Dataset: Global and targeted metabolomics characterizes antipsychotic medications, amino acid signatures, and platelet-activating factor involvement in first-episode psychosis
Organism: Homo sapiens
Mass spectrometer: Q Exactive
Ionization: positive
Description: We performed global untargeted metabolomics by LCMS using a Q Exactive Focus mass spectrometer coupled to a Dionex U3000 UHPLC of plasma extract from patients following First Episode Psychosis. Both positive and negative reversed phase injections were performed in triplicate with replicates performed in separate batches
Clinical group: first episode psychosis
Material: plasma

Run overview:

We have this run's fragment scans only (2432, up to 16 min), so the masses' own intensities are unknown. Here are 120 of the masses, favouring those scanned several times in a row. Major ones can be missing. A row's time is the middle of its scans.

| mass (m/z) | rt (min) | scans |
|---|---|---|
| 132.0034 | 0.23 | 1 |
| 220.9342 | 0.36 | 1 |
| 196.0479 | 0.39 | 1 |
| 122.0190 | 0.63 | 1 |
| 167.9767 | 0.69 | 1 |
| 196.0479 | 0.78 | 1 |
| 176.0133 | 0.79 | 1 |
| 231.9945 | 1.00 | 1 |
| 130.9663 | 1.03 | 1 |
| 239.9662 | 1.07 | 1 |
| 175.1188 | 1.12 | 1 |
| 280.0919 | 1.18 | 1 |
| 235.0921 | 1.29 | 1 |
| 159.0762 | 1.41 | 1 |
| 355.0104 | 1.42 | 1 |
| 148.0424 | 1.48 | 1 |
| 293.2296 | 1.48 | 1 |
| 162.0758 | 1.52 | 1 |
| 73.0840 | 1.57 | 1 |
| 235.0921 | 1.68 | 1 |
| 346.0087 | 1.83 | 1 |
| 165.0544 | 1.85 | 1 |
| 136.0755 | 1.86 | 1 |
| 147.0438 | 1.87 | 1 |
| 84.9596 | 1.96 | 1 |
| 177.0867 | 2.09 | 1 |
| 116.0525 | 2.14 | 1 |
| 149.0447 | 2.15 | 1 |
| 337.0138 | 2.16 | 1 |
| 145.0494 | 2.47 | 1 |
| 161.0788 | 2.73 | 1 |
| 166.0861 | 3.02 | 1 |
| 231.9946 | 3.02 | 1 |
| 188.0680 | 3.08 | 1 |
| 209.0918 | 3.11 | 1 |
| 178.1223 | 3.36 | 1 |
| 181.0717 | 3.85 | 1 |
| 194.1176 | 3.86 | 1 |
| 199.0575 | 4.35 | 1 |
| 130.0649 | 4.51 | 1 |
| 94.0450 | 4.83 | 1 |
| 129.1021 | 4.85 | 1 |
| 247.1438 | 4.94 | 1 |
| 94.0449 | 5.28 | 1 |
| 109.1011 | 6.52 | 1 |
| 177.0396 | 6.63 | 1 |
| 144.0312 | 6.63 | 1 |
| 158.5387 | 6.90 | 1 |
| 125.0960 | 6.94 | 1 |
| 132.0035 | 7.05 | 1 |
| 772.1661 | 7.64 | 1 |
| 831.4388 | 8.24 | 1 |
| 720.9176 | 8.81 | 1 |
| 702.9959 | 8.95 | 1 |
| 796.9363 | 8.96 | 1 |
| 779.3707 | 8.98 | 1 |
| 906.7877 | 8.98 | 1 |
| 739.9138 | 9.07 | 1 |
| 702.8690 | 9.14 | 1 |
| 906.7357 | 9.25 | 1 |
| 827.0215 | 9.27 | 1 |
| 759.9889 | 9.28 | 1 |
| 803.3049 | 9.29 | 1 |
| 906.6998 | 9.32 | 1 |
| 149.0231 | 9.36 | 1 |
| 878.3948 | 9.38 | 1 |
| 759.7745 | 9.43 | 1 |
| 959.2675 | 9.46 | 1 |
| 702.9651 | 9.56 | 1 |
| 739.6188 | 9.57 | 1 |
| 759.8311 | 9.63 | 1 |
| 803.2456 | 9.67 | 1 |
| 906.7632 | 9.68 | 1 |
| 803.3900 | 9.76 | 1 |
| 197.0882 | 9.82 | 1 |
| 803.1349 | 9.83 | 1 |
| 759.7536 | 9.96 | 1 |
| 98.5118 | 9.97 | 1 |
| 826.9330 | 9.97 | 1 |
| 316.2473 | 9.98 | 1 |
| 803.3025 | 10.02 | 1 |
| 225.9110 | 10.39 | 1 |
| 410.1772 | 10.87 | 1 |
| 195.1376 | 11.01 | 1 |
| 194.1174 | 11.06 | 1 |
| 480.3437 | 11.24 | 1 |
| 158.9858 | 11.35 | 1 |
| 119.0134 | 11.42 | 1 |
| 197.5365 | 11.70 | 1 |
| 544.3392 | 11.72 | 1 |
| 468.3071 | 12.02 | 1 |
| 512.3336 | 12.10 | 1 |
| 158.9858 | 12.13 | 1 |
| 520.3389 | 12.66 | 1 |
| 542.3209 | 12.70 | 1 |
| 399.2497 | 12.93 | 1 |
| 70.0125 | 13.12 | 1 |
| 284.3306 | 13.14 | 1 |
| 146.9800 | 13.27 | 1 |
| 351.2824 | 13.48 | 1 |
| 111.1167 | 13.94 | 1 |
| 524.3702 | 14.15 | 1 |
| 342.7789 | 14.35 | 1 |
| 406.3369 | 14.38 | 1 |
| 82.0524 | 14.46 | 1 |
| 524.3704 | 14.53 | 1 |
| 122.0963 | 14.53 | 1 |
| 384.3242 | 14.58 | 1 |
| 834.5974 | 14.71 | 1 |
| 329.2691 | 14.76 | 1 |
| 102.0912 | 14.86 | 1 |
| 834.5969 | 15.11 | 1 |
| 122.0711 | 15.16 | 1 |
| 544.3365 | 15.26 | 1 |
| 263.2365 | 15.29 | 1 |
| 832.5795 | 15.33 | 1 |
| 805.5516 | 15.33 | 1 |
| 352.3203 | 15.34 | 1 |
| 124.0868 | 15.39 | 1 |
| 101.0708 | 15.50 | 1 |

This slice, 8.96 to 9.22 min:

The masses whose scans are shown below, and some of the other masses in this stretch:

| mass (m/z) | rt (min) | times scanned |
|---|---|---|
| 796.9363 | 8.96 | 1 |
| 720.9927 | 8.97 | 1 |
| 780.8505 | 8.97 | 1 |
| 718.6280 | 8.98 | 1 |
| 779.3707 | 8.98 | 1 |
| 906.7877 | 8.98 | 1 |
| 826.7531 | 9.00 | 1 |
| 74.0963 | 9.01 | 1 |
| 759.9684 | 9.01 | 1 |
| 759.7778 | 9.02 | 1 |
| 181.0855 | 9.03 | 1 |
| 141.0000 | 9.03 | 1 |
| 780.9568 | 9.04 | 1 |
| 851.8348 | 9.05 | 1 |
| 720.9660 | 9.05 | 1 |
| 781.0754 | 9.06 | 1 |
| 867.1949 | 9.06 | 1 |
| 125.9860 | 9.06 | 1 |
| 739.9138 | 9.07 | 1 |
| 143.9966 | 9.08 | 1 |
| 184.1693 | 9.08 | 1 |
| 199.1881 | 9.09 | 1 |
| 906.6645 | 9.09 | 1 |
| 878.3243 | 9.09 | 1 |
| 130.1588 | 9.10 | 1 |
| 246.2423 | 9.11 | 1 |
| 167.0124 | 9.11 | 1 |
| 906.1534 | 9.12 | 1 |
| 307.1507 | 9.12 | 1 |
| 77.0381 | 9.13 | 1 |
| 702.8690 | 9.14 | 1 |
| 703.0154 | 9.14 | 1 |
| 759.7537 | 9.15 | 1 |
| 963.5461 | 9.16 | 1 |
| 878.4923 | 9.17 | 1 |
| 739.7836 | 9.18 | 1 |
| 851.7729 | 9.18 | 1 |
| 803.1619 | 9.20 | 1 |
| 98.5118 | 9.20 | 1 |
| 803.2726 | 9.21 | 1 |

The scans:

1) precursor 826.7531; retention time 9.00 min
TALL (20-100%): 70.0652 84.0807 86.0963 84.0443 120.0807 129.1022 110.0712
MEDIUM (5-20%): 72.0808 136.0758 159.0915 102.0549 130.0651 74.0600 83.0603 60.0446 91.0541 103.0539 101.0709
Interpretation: Fragments with one fitting formula: 159.0915 C10H11N2+, 136.0758 C8H10NO+, 130.0651 C9H8N+, 129.1022 C6H13N2O+, 120.0807 C8H10N+, 110.0712 C5H8N3+, 103.0539 C8H7+, 102.0549 C4H8NO2+, 101.0709 C4H9N2O+, 91.0541 C7H7+, 86.0963 C5H12N+, 84.0807 C5H10N+, 84.0443 C4H6NO+, 83.0603 C4H7N2+, 74.0600 C3H8NO+, 72.0808 C4H10N+, 70.0652 C4H8N+, 60.0446 C2H6NO+. Possible markers: 120.0807 (phenylalanine immonium), 110.0712 (histidine immonium), 86.0963 (leucine or isoleucine immonium).

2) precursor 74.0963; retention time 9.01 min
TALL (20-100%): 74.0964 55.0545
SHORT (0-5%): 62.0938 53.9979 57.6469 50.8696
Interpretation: The ion is C4H12N+.

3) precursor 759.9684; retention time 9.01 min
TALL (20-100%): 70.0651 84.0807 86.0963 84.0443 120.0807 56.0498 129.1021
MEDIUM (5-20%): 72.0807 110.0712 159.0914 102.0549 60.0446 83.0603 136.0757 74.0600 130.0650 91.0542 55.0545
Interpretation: Fragments with one fitting formula: 159.0914 C10H11N2+, 136.0757 C8H10NO+, 130.0650 C9H8N+, 129.1021 C6H13N2O+, 120.0807 C8H10N+, 110.0712 C5H8N3+, 102.0549 C4H8NO2+, 91.0542 C7H7+, 86.0963 C5H12N+, 84.0807 C5H10N+, 84.0443 C4H6NO+, 83.0603 C4H7N2+, 74.0600 C3H8NO+, 72.0807 C4H10N+, 70.0651 C4H8N+, 60.0446 C2H6NO+, 56.0498 C3H6N+, 55.0545 C4H7+. Possible markers: 120.0807 (phenylalanine immonium), 110.0712 (histidine immonium), 84.0807 (lysine or pipecolate immonium).

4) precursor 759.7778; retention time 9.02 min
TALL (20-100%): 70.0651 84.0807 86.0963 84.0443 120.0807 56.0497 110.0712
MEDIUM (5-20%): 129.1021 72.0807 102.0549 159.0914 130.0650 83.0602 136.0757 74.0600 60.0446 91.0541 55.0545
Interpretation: Fragments with one fitting formula: 159.0914 C10H11N2+, 136.0757 C8H10NO+, 130.0650 C9H8N+, 129.1021 C6H13N2O+, 120.0807 C8H10N+, 110.0712 C5H8N3+, 102.0549 C4H8NO2+, 91.0541 C7H7+, 86.0963 C5H12N+, 84.0807 C5H10N+, 84.0443 C4H6NO+, 83.0602 C4H7N2+, 74.0600 C3H8NO+, 72.0807 C4H10N+, 70.0651 C4H8N+, 60.0446 C2H6NO+, 56.0497 C3H6N+, 55.0545 C4H7+. Possible markers: 120.0807 (phenylalanine immonium), 110.0712 (histidine immonium), 84.0807 (lysine or pipecolate immonium).

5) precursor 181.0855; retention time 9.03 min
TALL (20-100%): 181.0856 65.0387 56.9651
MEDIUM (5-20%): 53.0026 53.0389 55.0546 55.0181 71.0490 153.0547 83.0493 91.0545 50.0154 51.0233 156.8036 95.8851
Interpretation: C10H13O3+; most likely C10H12O3 as [M+H]+. No structure assigned.
Ranked candidates for C10H12O3 [M+H]+: 1-(2,4-Dihydroxyphenyl)-1-butanone, CCCC(=O)c1ccc(O)cc1O 0.41 | CCCC(=O)c1ccc(=O)oc1C (in silico) 0.03 | 2-propyl-3-hydroxyethylenepyran-4-one, CCCc1occc(=O)c1C=CO 0.03 | 6-((1'S,2'R)-2'-propyloxiran-1-yl)-2H-pyran-2-one, CCCC1OC1c1cccc(=O)o1 0.03 | not listed 0.50
Peak formulas, by exact mass: m/z 50.0154 C4H2+• | m/z 51.0233 C4H3+ | m/z 53.0026 C3HO+ | m/z 53.0389 C4H5+ | m/z 55.0181 C3H3O+ | m/z 55.0546 C4H7+ | m/z 65.0387 C5H5+ | m/z 71.0490 C4H7O+ | m/z 83.0493 C5H7O+ | m/z 91.0545 C7H7+ | m/z 153.0547 C8H9O3+ | m/z 181.0856 C10H13O3+ precursor

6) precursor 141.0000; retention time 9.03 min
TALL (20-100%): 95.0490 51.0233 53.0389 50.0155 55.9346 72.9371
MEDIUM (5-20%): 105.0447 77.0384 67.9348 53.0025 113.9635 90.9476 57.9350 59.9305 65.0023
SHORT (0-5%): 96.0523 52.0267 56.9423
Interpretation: The ion is C6H5O2S+.
Peak formulas, by exact mass: m/z 50.0155 C4H2+• | m/z 51.0233 C4H3+ | m/z 53.0025 C3HO+ | m/z 53.0389 C4H5+ | m/z 65.0023 C4HO+ | m/z 77.0384 C6H5+

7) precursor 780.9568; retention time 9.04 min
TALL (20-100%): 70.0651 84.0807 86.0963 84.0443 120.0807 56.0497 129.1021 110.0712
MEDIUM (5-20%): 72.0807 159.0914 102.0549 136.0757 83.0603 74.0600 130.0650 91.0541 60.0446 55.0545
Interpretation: Fragments with one fitting formula: 159.0914 C10H11N2+, 136.0757 C8H10NO+, 130.0650 C9H8N+, 129.1021 C6H13N2O+, 120.0807 C8H10N+, 110.0712 C5H8N3+, 102.0549 C4H8NO2+, 91.0541 C7H7+, 86.0963 C5H12N+, 84.0807 C5H10N+, 84.0443 C4H6NO+, 83.0603 C4H7N2+, 74.0600 C3H8NO+, 72.0807 C4H10N+, 70.0651 C4H8N+, 60.0446 C2H6NO+, 56.0497 C3H6N+, 55.0545 C4H7+. Possible markers: 120.0807 (phenylalanine immonium), 110.0712 (histidine immonium), 86.0963 (leucine or isoleucine immonium).

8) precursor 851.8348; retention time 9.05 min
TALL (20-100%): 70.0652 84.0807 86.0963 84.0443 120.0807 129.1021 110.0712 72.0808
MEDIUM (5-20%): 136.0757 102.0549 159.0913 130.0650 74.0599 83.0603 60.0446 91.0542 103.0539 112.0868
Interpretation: Fragments with one fitting formula: 159.0913 C10H11N2+, 136.0757 C8H10NO+, 130.0650 C9H8N+, 129.1021 C6H13N2O+, 120.0807 C8H10N+, 112.0868 C5H10N3+, 110.0712 C5H8N3+, 103.0539 C8H7+, 102.0549 C4H8NO2+, 91.0542 C7H7+, 86.0963 C5H12N+, 84.0807 C5H10N+, 84.0443 C4H6NO+, 83.0603 C4H7N2+, 74.0599 C3H8NO+, 72.0808 C4H10N+, 70.0652 C4H8N+, 60.0446 C2H6NO+. Possible markers: 120.0807 (phenylalanine immonium), 110.0712 (histidine immonium), 86.0963 (leucine or isoleucine immonium).

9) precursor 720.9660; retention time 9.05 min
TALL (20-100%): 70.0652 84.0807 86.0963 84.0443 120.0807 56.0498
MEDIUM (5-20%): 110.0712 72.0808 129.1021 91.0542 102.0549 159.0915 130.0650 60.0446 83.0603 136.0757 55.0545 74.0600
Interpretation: Fragments with one fitting formula: 159.0915 C10H11N2+, 136.0757 C8H10NO+, 130.0650 C9H8N+, 129.1021 C6H13N2O+, 120.0807 C8H10N+, 110.0712 C5H8N3+, 102.0549 C4H8NO2+, 91.0542 C7H7+, 86.0963 C5H12N+, 84.0807 C5H10N+, 84.0443 C4H6NO+, 83.0603 C4H7N2+, 74.0600 C3H8NO+, 72.0808 C4H10N+, 70.0652 C4H8N+, 60.0446 C2H6NO+, 56.0498 C3H6N+, 55.0545 C4H7+. Possible markers: 120.0807 (phenylalanine immonium), 110.0712 (histidine immonium), 86.0963 (leucine or isoleucine immonium).

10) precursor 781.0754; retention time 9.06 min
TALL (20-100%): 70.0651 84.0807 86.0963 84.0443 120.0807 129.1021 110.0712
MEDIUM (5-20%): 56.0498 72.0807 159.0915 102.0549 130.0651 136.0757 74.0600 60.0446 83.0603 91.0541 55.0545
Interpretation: Fragments with one fitting formula: 159.0915 C10H11N2+, 136.0757 C8H10NO+, 130.0651 C9H8N+, 129.1021 C6H13N2O+, 120.0807 C8H10N+, 110.0712 C5H8N3+, 102.0549 C4H8NO2+, 91.0541 C7H7+, 86.0963 C5H12N+, 84.0807 C5H10N+, 84.0443 C4H6NO+, 83.0603 C4H7N2+, 74.0600 C3H8NO+, 72.0807 C4H10N+, 70.0651 C4H8N+, 60.0446 C2H6NO+, 56.0498 C3H6N+, 55.0545 C4H7+. Possible markers: 120.0807 (phenylalanine immonium), 110.0712 (histidine immonium), 86.0963 (leucine or isoleucine immonium).

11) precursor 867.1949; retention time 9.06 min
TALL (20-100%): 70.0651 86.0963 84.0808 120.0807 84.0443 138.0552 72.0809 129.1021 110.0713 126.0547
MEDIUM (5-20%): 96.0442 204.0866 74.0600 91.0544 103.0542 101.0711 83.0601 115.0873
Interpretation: Fragments with one fitting formula: 138.0552 C7H8NO2+, 129.1021 C6H13N2O+, 120.0807 C8H10N+, 115.0873 C5H11N2O+, 110.0713 C5H8N3+, 103.0542 C8H7+, 101.0711 C4H9N2O+, 96.0442 C5H6NO+, 91.0544 C7H7+, 86.0963 C5H12N+, 84.0808 C5H10N+, 84.0443 C4H6NO+, 83.0601 C4H7N2+, 74.0600 C3H8NO+, 72.0809 C4H10N+, 70.0651 C4H8N+. Possible markers: 120.0807 (phenylalanine immonium), 110.0713 (histidine immonium), 86.0963 (leucine or isoleucine immonium).

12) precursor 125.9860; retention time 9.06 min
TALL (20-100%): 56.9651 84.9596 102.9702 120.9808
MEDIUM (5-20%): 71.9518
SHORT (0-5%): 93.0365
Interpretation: Reads as inorganic or metal-containing ion.

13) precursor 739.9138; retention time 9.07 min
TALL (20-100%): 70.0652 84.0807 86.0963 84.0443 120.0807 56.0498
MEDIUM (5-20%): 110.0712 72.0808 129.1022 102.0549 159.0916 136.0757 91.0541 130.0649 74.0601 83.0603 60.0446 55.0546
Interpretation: Fragments with one fitting formula: 159.0916 C10H11N2+, 136.0757 C8H10NO+, 130.0649 C9H8N+, 129.1022 C6H13N2O+, 120.0807 C8H10N+, 110.0712 C5H8N3+, 102.0549 C4H8NO2+, 91.0541 C7H7+, 86.0963 C5H12N+, 84.0807 C5H10N+, 84.0443 C4H6NO+, 83.0603 C4H7N2+, 74.0601 C3H8NO+, 72.0808 C4H10N+, 70.0652 C4H8N+, 60.0446 C2H6NO+, 56.0498 C3H6N+, 55.0546 C4H7+. Possible markers: 120.0807 (phenylalanine immonium), 110.0712 (histidine immonium), 86.0963 (leucine or isoleucine immonium).

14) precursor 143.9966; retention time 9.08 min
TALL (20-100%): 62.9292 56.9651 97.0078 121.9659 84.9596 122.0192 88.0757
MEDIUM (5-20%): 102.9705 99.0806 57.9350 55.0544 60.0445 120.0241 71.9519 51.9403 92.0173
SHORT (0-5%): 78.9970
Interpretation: Reads as inorganic or metal-containing ion.

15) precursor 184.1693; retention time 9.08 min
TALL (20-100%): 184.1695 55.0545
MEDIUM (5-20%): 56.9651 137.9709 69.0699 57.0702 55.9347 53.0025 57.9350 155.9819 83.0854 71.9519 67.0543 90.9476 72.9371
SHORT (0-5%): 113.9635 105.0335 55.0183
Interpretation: Tentative composition C11H22NO+.

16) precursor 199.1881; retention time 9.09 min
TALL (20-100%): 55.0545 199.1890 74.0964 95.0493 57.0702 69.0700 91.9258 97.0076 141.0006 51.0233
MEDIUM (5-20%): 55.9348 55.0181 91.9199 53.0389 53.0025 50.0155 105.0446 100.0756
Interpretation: C12H24NO+; most likely C12H23NO as [M+H]+. No structure assigned. What was isolated is the M+1 isotope of that ion.

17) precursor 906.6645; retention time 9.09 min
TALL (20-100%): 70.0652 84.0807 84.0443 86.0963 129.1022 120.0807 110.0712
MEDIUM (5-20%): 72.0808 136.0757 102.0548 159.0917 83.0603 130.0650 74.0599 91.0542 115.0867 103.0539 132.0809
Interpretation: Fragments with one fitting formula: 159.0917 C10H11N2+, 136.0757 C8H10NO+, 132.0809 C9H10N+, 130.0650 C9H8N+, 129.1022 C6H13N2O+, 120.0807 C8H10N+, 115.0867 C5H11N2O+, 110.0712 C5H8N3+, 103.0539 C8H7+, 102.0548 C4H8NO2+, 91.0542 C7H7+, 86.0963 C5H12N+, 84.0807 C5H10N+, 84.0443 C4H6NO+, 83.0603 C4H7N2+, 74.0599 C3H8NO+, 72.0808 C4H10N+, 70.0652 C4H8N+. Possible markers: 120.0807 (phenylalanine immonium), 110.0712 (histidine immonium), 86.0963 (leucine or isoleucine immonium).

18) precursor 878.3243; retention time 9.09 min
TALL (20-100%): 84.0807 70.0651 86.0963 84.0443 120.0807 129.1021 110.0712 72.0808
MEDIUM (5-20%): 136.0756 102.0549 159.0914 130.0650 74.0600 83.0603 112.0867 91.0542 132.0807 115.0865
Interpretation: Fragments with one fitting formula: 159.0914 C10H11N2+, 136.0756 C8H10NO+, 132.0807 C9H10N+, 130.0650 C9H8N+, 129.1021 C6H13N2O+, 120.0807 C8H10N+, 115.0865 C5H11N2O+, 112.0867 C5H10N3+, 110.0712 C5H8N3+, 102.0549 C4H8NO2+, 91.0542 C7H7+, 86.0963 C5H12N+, 84.0807 C5H10N+, 84.0443 C4H6NO+, 83.0603 C4H7N2+, 74.0600 C3H8NO+, 72.0808 C4H10N+, 70.0651 C4H8N+. Possible markers: 120.0807 (phenylalanine immonium), 110.0712 (histidine immonium), 86.0963 (leucine or isoleucine immonium).

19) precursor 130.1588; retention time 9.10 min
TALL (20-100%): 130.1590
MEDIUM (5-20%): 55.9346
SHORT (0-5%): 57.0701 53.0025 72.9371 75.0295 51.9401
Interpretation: Tentative composition C8H20N+.

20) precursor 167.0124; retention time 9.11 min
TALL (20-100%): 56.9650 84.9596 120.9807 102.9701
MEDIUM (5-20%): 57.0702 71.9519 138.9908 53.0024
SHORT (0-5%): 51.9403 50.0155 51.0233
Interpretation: Reads as inorganic or metal-containing ion.

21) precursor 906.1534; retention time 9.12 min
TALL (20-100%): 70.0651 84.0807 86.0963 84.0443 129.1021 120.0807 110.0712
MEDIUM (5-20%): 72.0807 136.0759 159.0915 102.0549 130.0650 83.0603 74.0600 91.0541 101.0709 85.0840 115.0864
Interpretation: Fragments with one fitting formula: 159.0915 C10H11N2+, 136.0759 C8H10NO+, 130.0650 C9H8N+, 129.1021 C6H13N2O+, 120.0807 C8H10N+, 115.0864 C5H11N2O+, 110.0712 C5H8N3+, 102.0549 C4H8NO2+, 101.0709 C4H9N2O+, 91.0541 C7H7+, 86.0963 C5H12N+, 84.0807 C5H10N+, 84.0443 C4H6NO+, 83.0603 C4H7N2+, 74.0600 C3H8NO+, 72.0807 C4H10N+, 70.0651 C4H8N+. Possible markers: 120.0807 (phenylalanine immonium), 110.0712 (histidine immonium), 86.0963 (leucine or isoleucine immonium).

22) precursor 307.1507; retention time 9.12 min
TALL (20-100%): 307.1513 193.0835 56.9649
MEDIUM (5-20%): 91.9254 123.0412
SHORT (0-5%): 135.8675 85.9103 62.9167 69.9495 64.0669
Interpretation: Tentative composition C15H24NaO5+. Another ion of the same compound would help confirm this.

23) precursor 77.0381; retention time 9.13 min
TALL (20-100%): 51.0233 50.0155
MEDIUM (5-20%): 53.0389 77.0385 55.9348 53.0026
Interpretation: Tentative composition C6H5+.
Peak formulas, by exact mass: m/z 50.0155 C4H2+• | m/z 51.0233 C4H3+ | m/z 77.0385 C6H5+ precursor

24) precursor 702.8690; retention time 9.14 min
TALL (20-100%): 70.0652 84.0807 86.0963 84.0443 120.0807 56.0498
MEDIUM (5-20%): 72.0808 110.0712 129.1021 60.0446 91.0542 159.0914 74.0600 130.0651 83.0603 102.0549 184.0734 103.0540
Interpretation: Fragments with one fitting formula: 159.0914 C10H11N2+, 130.0651 C9H8N+, 129.1021 C6H13N2O+, 120.0807 C8H10N+, 110.0712 C5H8N3+, 103.0540 C8H7+, 102.0549 C4H8NO2+, 91.0542 C7H7+, 86.0963 C5H12N+, 84.0807 C5H10N+, 84.0443 C4H6NO+, 83.0603 C4H7N2+, 74.0600 C3H8NO+, 72.0808 C4H10N+, 70.0652 C4H8N+, 60.0446 C2H6NO+, 56.0498 C3H6N+. Possible markers: 120.0807 (phenylalanine immonium), 110.0712 (histidine immonium), 84.0807 (lysine or pipecolate immonium).

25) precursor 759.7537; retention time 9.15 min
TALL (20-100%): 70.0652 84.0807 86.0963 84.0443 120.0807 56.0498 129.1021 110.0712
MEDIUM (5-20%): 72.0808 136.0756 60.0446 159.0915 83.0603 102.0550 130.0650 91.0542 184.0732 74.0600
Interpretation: Fragments with one fitting formula: 159.0915 C10H11N2+, 136.0756 C8H10NO+, 130.0650 C9H8N+, 129.1021 C6H13N2O+, 120.0807 C8H10N+, 110.0712 C5H8N3+, 102.0550 C4H8NO2+, 91.0542 C7H7+, 86.0963 C5H12N+, 84.0807 C5H10N+, 84.0443 C4H6NO+, 83.0603 C4H7N2+, 74.0600 C3H8NO+, 72.0808 C4H10N+, 70.0652 C4H8N+, 60.0446 C2H6NO+, 56.0498 C3H6N+. Possible markers: 120.0807 (phenylalanine immonium), 110.0712 (histidine immonium), 84.0807 (lysine or pipecolate immonium).

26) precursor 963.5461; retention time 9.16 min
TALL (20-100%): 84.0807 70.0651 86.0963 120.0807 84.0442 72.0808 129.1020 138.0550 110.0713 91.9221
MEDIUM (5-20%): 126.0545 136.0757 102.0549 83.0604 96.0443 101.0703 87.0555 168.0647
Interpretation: Fragments with one fitting formula: 138.0550 C7H8NO2+, 136.0757 C8H10NO+, 120.0807 C8H10N+, 110.0713 C5H8N3+, 102.0549 C4H8NO2+, 101.0703 C4H9N2O+, 96.0443 C5H6NO+, 87.0555 C3H7N2O+, 86.0963 C5H12N+, 84.0807 C5H10N+, 84.0442 C4H6NO+, 83.0604 C4H7N2+, 72.0808 C4H10N+, 70.0651 C4H8N+. Possible markers: 120.0807 (phenylalanine immonium), 110.0713 (histidine immonium), 86.0963 (leucine or isoleucine immonium).

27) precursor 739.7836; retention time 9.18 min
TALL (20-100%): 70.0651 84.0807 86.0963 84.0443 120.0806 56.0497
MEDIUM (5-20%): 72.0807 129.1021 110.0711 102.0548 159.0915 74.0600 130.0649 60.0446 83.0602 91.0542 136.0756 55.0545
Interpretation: Fragments with one fitting formula: 159.0915 C10H11N2+, 136.0756 C8H10NO+, 130.0649 C9H8N+, 129.1021 C6H13N2O+, 120.0806 C8H10N+, 110.0711 C5H8N3+, 102.0548 C4H8NO2+, 91.0542 C7H7+, 86.0963 C5H12N+, 84.0807 C5H10N+, 84.0443 C4H6NO+, 83.0602 C4H7N2+, 74.0600 C3H8NO+, 72.0807 C4H10N+, 70.0651 C4H8N+, 60.0446 C2H6NO+, 56.0497 C3H6N+, 55.0545 C4H7+. Possible markers: 120.0806 (phenylalanine immonium), 110.0711 (histidine immonium), 86.0963 (leucine or isoleucine immonium).

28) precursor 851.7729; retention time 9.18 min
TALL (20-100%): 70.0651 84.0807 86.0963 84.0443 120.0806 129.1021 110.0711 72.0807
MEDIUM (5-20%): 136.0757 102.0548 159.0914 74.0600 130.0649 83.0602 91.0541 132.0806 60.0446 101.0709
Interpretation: Fragments with one fitting formula: 159.0914 C10H11N2+, 136.0757 C8H10NO+, 132.0806 C9H10N+, 130.0649 C9H8N+, 129.1021 C6H13N2O+, 120.0806 C8H10N+, 110.0711 C5H8N3+, 102.0548 C4H8NO2+, 101.0709 C4H9N2O+, 91.0541 C7H7+, 86.0963 C5H12N+, 84.0807 C5H10N+, 84.0443 C4H6NO+, 83.0602 C4H7N2+, 74.0600 C3H8NO+, 72.0807 C4H10N+, 70.0651 C4H8N+, 60.0446 C2H6NO+. Possible markers: 120.0806 (phenylalanine immonium), 110.0711 (histidine immonium), 86.0963 (leucine or isoleucine immonium).

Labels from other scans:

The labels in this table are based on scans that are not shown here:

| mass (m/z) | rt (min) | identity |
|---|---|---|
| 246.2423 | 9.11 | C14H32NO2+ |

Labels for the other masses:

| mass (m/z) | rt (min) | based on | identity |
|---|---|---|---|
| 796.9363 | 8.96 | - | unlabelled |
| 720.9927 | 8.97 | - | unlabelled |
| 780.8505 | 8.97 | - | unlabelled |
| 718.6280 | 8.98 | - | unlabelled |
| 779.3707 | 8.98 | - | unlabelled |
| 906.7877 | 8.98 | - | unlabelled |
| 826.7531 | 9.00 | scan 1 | unlabelled |
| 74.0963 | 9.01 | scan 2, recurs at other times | probably C4H12N+ (perhaps background, or a peak's tail) |
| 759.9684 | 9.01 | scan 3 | unlabelled |
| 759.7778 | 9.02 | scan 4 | unlabelled |
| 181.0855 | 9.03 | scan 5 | probably C10H12O3 [M+H]+ |
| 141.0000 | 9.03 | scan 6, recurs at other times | C6H5O2S+ (perhaps background, or a peak's tail) |
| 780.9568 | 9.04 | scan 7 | unlabelled |
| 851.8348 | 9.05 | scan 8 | unlabelled |
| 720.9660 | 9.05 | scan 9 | unlabelled |
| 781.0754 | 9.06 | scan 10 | unlabelled |
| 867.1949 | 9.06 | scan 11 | unlabelled |
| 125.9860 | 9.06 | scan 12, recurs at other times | probably an inorganic or metal-containing ion (perhaps background, or a peak's tail) |
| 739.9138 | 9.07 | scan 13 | unlabelled |
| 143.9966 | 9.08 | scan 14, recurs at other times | probably an inorganic or metal-containing ion (perhaps background, or a peak's tail) |
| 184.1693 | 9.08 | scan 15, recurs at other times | tentatively C11H22NO+ (perhaps background, or a peak's tail) |
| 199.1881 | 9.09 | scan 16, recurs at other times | perhaps an isotope peak of C12H24NO+ (perhaps background, or a peak's tail) |
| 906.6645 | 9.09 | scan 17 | unlabelled |
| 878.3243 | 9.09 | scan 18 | unlabelled |
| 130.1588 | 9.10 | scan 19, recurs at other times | tentatively C8H20N+ (perhaps background, or a peak's tail) |
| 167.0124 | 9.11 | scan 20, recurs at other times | probably an inorganic or metal-containing ion (perhaps background, or a peak's tail) |
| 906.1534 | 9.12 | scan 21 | unlabelled |
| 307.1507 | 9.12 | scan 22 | tentatively C15H24NaO5+ |
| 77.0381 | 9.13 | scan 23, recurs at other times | tentatively C6H5+ (perhaps background, or a peak's tail) |
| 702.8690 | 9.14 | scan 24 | unlabelled |
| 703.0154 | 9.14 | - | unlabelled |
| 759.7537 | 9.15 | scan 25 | unlabelled |
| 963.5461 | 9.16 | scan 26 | unlabelled |
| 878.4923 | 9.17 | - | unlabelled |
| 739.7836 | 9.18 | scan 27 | unlabelled |
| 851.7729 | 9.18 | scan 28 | unlabelled |
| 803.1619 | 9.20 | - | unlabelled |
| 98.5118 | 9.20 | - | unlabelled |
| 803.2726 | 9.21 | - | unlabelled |